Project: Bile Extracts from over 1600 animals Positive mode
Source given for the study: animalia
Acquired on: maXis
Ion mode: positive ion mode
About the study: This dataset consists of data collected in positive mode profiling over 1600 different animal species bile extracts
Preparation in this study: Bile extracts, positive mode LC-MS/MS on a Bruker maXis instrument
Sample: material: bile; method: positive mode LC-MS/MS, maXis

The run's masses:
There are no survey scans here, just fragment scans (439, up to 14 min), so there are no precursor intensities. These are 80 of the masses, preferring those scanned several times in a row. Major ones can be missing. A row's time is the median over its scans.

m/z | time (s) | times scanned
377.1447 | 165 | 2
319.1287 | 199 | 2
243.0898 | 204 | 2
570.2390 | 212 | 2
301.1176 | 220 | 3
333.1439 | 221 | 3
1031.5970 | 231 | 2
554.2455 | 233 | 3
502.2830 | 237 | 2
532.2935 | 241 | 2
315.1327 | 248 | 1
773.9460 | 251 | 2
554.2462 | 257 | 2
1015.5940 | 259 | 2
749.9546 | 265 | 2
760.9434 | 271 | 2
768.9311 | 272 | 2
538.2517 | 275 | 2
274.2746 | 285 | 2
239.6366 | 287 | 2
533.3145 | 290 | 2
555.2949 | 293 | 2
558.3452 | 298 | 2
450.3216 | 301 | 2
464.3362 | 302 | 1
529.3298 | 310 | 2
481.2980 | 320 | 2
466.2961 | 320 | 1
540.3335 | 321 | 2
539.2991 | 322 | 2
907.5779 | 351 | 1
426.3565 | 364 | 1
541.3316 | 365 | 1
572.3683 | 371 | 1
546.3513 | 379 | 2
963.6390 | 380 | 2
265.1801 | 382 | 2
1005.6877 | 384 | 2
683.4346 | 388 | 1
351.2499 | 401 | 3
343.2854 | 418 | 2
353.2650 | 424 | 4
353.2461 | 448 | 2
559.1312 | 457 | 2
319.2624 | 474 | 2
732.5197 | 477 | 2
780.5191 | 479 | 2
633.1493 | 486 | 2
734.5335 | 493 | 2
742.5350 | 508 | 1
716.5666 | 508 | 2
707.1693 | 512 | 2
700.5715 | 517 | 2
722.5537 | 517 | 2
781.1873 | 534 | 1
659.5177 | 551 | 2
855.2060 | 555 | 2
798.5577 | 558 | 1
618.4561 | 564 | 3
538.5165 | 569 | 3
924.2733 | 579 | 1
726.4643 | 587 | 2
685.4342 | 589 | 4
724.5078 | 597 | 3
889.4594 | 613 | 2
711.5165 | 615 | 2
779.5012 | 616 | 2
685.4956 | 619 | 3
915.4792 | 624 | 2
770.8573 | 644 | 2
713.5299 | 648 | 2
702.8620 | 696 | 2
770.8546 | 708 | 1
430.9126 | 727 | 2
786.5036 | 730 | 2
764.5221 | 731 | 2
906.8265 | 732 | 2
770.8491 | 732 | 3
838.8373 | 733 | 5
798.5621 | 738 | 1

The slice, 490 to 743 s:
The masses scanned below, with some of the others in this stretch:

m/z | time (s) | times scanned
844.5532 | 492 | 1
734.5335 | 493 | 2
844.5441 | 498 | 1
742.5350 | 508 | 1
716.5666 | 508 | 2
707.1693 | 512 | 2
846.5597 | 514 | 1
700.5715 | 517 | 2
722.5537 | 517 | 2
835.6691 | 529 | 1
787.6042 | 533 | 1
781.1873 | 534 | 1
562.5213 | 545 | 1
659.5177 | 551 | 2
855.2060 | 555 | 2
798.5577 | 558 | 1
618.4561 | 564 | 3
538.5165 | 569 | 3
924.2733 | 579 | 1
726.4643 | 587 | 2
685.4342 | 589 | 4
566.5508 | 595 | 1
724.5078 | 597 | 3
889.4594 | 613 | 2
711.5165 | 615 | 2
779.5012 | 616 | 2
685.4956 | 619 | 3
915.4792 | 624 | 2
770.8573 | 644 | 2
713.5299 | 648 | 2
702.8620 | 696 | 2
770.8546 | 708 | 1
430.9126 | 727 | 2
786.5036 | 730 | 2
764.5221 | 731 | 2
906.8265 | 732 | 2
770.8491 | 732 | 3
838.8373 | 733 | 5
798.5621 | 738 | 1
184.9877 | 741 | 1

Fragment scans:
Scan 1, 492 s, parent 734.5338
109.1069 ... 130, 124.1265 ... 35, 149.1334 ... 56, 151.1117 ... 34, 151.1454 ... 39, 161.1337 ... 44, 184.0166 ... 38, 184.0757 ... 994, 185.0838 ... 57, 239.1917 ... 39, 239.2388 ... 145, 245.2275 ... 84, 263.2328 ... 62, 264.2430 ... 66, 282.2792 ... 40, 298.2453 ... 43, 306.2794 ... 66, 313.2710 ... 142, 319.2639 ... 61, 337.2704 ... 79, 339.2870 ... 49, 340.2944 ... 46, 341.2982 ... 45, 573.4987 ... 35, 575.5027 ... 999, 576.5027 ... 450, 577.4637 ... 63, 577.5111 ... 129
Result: Tentatively the lipid PS O-33:1 (C39H76NO9P, [M+H]+). (p = 0.56).
Peak formulas, by exact mass: 577.4637 C32H66O6P+ (loss of C7H11NO3); 576.5027 C36H66NO4+; 575.5027 C37H67O4+; 319.2639 C21H35O2+; 306.2794 C20H36NO+; 245.2275 C18H29+; 239.2388 C16H31O+; 184.0757 C12H10NO+; 161.1337 C12H17+; 149.1334 C11H17+

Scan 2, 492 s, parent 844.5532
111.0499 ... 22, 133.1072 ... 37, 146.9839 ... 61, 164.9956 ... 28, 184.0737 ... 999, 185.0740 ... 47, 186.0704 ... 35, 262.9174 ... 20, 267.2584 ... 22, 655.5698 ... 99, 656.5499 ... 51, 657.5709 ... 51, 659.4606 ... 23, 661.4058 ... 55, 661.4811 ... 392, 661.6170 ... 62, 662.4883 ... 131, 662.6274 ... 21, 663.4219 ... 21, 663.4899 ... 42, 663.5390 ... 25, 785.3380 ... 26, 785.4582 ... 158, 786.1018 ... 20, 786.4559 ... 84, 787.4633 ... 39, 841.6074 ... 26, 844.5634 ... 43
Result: Ion formula probably C47H84KNO7P+. Another ion of the same compound would help confirm this. (p = 0.53)

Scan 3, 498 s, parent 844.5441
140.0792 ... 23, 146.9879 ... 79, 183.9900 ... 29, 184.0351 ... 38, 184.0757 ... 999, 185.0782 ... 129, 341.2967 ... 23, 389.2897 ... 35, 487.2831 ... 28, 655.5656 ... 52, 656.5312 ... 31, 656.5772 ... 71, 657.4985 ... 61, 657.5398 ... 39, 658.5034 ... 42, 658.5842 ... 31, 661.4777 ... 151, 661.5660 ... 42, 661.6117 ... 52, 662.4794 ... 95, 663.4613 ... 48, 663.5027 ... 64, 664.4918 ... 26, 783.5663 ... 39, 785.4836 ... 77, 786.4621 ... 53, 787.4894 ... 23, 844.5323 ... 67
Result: Tentatively the lipid PC 40:9;O (C48H78NO9P, [M+H]+). (p = 0.59).
Peak formulas, by exact mass: 656.5772 C46H74NO+ (loss of C2H5O8P); 655.5656 C43H75O4+ (loss of C5H4NO5P); 184.0757 C12H10NO+

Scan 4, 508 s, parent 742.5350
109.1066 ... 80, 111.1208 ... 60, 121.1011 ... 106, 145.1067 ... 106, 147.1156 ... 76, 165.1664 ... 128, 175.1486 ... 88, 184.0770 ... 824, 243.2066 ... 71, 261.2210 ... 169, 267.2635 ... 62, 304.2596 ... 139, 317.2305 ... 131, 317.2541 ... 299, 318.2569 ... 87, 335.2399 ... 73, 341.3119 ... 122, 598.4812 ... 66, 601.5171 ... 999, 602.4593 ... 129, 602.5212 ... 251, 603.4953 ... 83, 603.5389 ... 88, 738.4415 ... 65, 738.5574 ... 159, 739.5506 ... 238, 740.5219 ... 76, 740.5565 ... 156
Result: Ion formula C41H77NO8P+; adduct and structure open. (p = 0.99). Class: Glycerophospholipids.
Peak formulas, by exact mass: 603.5389 C39H71O4+ (loss of C2H6NO4P); 601.5171 C39H69O4+ (loss of C2H8NO4P); 335.2399 C24H31O+; 317.2305 C17H33O5+; 261.2210 C18H29O+; 184.0770 C12H10NO+; 175.1486 C13H19+; 121.1011 C9H13+

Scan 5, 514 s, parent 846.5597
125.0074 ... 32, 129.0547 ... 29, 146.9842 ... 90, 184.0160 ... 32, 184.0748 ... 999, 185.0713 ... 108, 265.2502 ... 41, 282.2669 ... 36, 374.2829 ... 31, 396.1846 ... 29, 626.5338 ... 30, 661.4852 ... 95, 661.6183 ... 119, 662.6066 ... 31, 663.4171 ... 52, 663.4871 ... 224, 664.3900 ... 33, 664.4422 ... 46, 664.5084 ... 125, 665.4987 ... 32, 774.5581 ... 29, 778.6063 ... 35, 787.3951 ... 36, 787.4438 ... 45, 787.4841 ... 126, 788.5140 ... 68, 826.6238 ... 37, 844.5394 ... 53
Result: Ion formula probably C48H81NO9P+. (p = 0.56).
Peak formulas, by exact mass: 146.9842 C4H4O4P+

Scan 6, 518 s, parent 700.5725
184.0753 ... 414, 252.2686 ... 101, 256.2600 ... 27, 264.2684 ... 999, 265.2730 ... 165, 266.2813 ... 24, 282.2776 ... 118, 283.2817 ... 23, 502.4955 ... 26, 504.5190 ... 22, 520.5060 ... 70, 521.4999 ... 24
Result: The fragments point to hexosylceramide: HexCer 18:1;O2/16:0, C40H77NO8, [M+H]+.
Peak formulas, by exact mass: 520.5060 C34H66NO2+ (loss of C6H12O6); 282.2776 C18H36NO+; 264.2684 C18H34N+; 252.2686 C17H34N+

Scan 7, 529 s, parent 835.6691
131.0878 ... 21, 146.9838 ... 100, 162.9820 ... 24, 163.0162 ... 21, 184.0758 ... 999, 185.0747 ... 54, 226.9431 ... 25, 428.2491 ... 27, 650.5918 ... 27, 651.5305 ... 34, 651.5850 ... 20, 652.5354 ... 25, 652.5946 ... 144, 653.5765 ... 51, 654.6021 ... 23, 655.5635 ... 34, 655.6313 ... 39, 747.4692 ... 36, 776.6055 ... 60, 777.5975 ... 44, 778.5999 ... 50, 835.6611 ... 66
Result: Ion formula C47H93N2NaO6P+; adduct and structure open. (p = 0.95). Class: Sphingolipids.
Peak formulas, by exact mass: 835.6611 C47H93N2NaO6P+ precursor; 184.0758 C12H10NO+; 146.9838 C4H4O4P+

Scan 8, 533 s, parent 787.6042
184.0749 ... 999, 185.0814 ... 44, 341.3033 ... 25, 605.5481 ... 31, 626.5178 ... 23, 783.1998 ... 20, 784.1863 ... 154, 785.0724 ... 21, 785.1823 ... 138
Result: Ion formula probably C44H85NO8P+. The selected precursor is its M+1 isotope peak. (p = 0.79)

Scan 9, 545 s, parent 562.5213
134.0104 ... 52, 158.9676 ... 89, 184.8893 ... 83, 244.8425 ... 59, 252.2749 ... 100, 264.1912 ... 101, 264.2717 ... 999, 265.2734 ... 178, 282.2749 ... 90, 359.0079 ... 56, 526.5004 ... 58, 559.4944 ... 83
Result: Ion formula C36H68NO3+; adduct and structure open. A better scan would help confirm this. Some main peaks are unassigned, so the spectrum may be mixed.

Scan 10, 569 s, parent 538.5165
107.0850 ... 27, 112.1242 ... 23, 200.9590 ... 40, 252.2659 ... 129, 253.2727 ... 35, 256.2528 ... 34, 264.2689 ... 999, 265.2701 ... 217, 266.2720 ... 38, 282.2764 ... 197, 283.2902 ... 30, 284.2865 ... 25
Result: [M+H]+ of Cer 18:1;O2/16:0, C34H67NO3; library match, given at the level the spectrum supports. Double-bond positions are not determined.
Peak formulas, by exact mass: 264.2689 C18H34N+

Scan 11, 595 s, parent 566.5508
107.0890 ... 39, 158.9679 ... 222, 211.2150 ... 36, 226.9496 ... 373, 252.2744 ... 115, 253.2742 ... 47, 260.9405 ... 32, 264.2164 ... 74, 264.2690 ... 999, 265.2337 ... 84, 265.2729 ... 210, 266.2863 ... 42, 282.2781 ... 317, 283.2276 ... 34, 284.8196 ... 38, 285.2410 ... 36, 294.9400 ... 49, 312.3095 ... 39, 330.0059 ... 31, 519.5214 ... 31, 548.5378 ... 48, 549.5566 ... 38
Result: [M+H]+ of Cer 18:1;O2/18:0, C36H71NO3 (rule-based lipid annotation).
Peak formulas, by exact mass: 548.5378 C36H70NO2+ (loss of H2O); 282.2781 C18H36NO+; 266.2863 C18H36N+; 264.2690 C18H34N+

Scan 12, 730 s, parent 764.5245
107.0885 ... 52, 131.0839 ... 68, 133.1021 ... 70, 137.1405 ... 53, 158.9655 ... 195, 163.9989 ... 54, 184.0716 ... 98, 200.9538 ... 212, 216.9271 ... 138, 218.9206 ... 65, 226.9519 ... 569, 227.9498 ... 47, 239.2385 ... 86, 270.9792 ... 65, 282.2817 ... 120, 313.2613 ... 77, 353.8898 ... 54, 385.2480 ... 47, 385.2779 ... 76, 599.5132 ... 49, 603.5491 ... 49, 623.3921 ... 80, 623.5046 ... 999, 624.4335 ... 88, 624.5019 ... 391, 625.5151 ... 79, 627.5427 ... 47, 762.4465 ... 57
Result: Ion formula C43H75NO8P+; adduct and structure open. (p = 0.97). Class: Glycerophospholipids.
Peak formulas, by exact mass: 623.5046 C41H67O4+ (loss of C2H8NO4P); 385.2480 C21H38O4P+; 282.2817 C18H36NO+; 239.2385 C16H31O+; 133.1021 C10H13+

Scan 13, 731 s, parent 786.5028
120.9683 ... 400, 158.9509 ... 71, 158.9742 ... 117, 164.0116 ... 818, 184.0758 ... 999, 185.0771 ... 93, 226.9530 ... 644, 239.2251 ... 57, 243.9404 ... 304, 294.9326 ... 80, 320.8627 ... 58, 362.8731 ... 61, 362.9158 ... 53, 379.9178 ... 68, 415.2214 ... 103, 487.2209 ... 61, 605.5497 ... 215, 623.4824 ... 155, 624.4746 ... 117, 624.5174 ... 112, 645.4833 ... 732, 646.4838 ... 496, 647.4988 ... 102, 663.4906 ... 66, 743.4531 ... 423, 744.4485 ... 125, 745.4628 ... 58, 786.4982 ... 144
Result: Ion formula C43H74NNaO8P+; adduct and structure open. Another ion of the same compound would help confirm this. (p = 0.95).
Peak formulas, by exact mass: 786.4982 C43H74NNaO8P+ precursor; 743.4531 C40H67NNaO8P+•; 663.4906 C41H69NaO3P+ (loss of C2H5NO5); 487.2209 C25H37NaO6P+; 184.0758 C12H10NO+; 120.9683 C2H2O4P+

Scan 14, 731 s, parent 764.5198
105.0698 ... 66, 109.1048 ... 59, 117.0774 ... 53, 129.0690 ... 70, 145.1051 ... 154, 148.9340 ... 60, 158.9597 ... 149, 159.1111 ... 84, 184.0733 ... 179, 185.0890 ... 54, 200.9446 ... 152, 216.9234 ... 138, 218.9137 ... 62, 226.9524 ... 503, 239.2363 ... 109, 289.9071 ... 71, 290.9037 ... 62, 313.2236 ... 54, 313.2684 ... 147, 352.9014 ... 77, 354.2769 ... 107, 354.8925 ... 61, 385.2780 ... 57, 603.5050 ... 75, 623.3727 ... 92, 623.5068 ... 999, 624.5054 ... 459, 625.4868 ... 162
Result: Ion formula C43H75NO8P+; adduct and structure open. (p = 0.97).
Peak formulas, by exact mass: 625.4868 C40H65O5+ (loss of C3H10NO3P); 623.5068 C41H67O4+ (loss of C2H8NO4P); 623.3727 C34H56O8P+ (loss of C9H19N); 354.2769 C17H41NO4P+; 239.2363 C16H31O+; 184.0733 C5H15NO4P+; 129.0690 C10H9+; 105.0698 C8H9+

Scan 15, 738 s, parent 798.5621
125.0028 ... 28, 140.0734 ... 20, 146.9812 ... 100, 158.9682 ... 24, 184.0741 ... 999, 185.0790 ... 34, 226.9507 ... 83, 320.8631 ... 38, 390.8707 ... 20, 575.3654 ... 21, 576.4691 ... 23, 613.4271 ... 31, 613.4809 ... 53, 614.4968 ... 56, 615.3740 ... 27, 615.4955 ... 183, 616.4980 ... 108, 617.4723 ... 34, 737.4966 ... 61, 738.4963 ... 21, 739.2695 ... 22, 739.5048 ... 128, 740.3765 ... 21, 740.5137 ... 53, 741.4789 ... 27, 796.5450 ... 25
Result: Ion C44H81NO9P+, likely [M+H]+ of C44H80NO9P; structure open. (p = 0.85).
Peak formulas, by exact mass: 184.0741 C5H15NO4P+; 146.9812 C3HNO6+•

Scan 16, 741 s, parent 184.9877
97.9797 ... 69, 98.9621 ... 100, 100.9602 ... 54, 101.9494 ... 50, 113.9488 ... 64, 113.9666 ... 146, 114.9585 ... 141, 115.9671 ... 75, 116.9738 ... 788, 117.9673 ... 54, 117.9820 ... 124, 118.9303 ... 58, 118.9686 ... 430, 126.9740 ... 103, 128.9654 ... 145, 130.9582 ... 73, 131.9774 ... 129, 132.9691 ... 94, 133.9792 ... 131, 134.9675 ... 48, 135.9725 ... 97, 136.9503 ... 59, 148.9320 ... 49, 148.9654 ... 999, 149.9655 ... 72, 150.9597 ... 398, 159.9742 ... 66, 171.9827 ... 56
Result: Likely inorganic or metal-containing ion. (p = 0.80)

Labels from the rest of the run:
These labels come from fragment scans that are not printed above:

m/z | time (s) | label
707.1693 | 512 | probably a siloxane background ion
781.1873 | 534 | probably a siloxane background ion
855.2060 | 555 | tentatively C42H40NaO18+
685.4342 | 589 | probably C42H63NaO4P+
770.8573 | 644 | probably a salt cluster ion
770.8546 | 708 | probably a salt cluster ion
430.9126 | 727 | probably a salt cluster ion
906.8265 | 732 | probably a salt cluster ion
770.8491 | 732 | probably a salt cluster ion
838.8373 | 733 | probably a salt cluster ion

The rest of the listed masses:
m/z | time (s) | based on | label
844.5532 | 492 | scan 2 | tentatively C47H84KNO7P+
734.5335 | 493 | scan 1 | tentatively PS O-33:1, C39H76NO9P [M+H]+
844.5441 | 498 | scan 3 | tentatively PC 40:9;O, C48H78NO9P [M+H]+
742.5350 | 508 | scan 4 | C41H77NO8P+
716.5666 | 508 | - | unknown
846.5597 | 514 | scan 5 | tentatively C48H81NO9P+
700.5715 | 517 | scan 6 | HexCer 18:1;O2/16:0, C40H77NO8 [M+H]+
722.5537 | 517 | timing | probably [M+Na]+ of the molecule that gives 700.5715 (HexCer 18:1;O2/16:0)
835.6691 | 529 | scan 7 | C47H93N2NaO6P+
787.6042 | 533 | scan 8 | perhaps an isotope peak of C44H85NO8P+
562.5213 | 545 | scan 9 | probably C36H68NO3+ (the spectrum may be mixed)
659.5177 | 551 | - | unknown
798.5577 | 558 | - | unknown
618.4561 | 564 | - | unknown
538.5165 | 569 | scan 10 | putatively Cer 18:1;O2/16:0, C34H67NO3 [M+H]+
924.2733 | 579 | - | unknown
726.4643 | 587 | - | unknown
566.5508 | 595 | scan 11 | Cer 18:1;O2/18:0, C36H71NO3 [M+H]+
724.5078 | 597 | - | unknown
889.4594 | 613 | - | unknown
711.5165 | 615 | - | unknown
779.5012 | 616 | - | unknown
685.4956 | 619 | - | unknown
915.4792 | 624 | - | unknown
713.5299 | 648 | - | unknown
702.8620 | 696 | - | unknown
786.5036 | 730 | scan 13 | probably C43H74NNaO8P+
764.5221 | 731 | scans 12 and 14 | C43H75NO8P+
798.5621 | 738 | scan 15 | probably C44H80NO9P [M+H]+
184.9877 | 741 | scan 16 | probably an inorganic or metal-containing ion

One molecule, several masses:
- At 517 s, 2 masses probably come from one molecule, HexCer 18:1;O2/16:0 (C40H77NO8): 700.5715 [M+H]+ and 722.5537 [M+Na]+.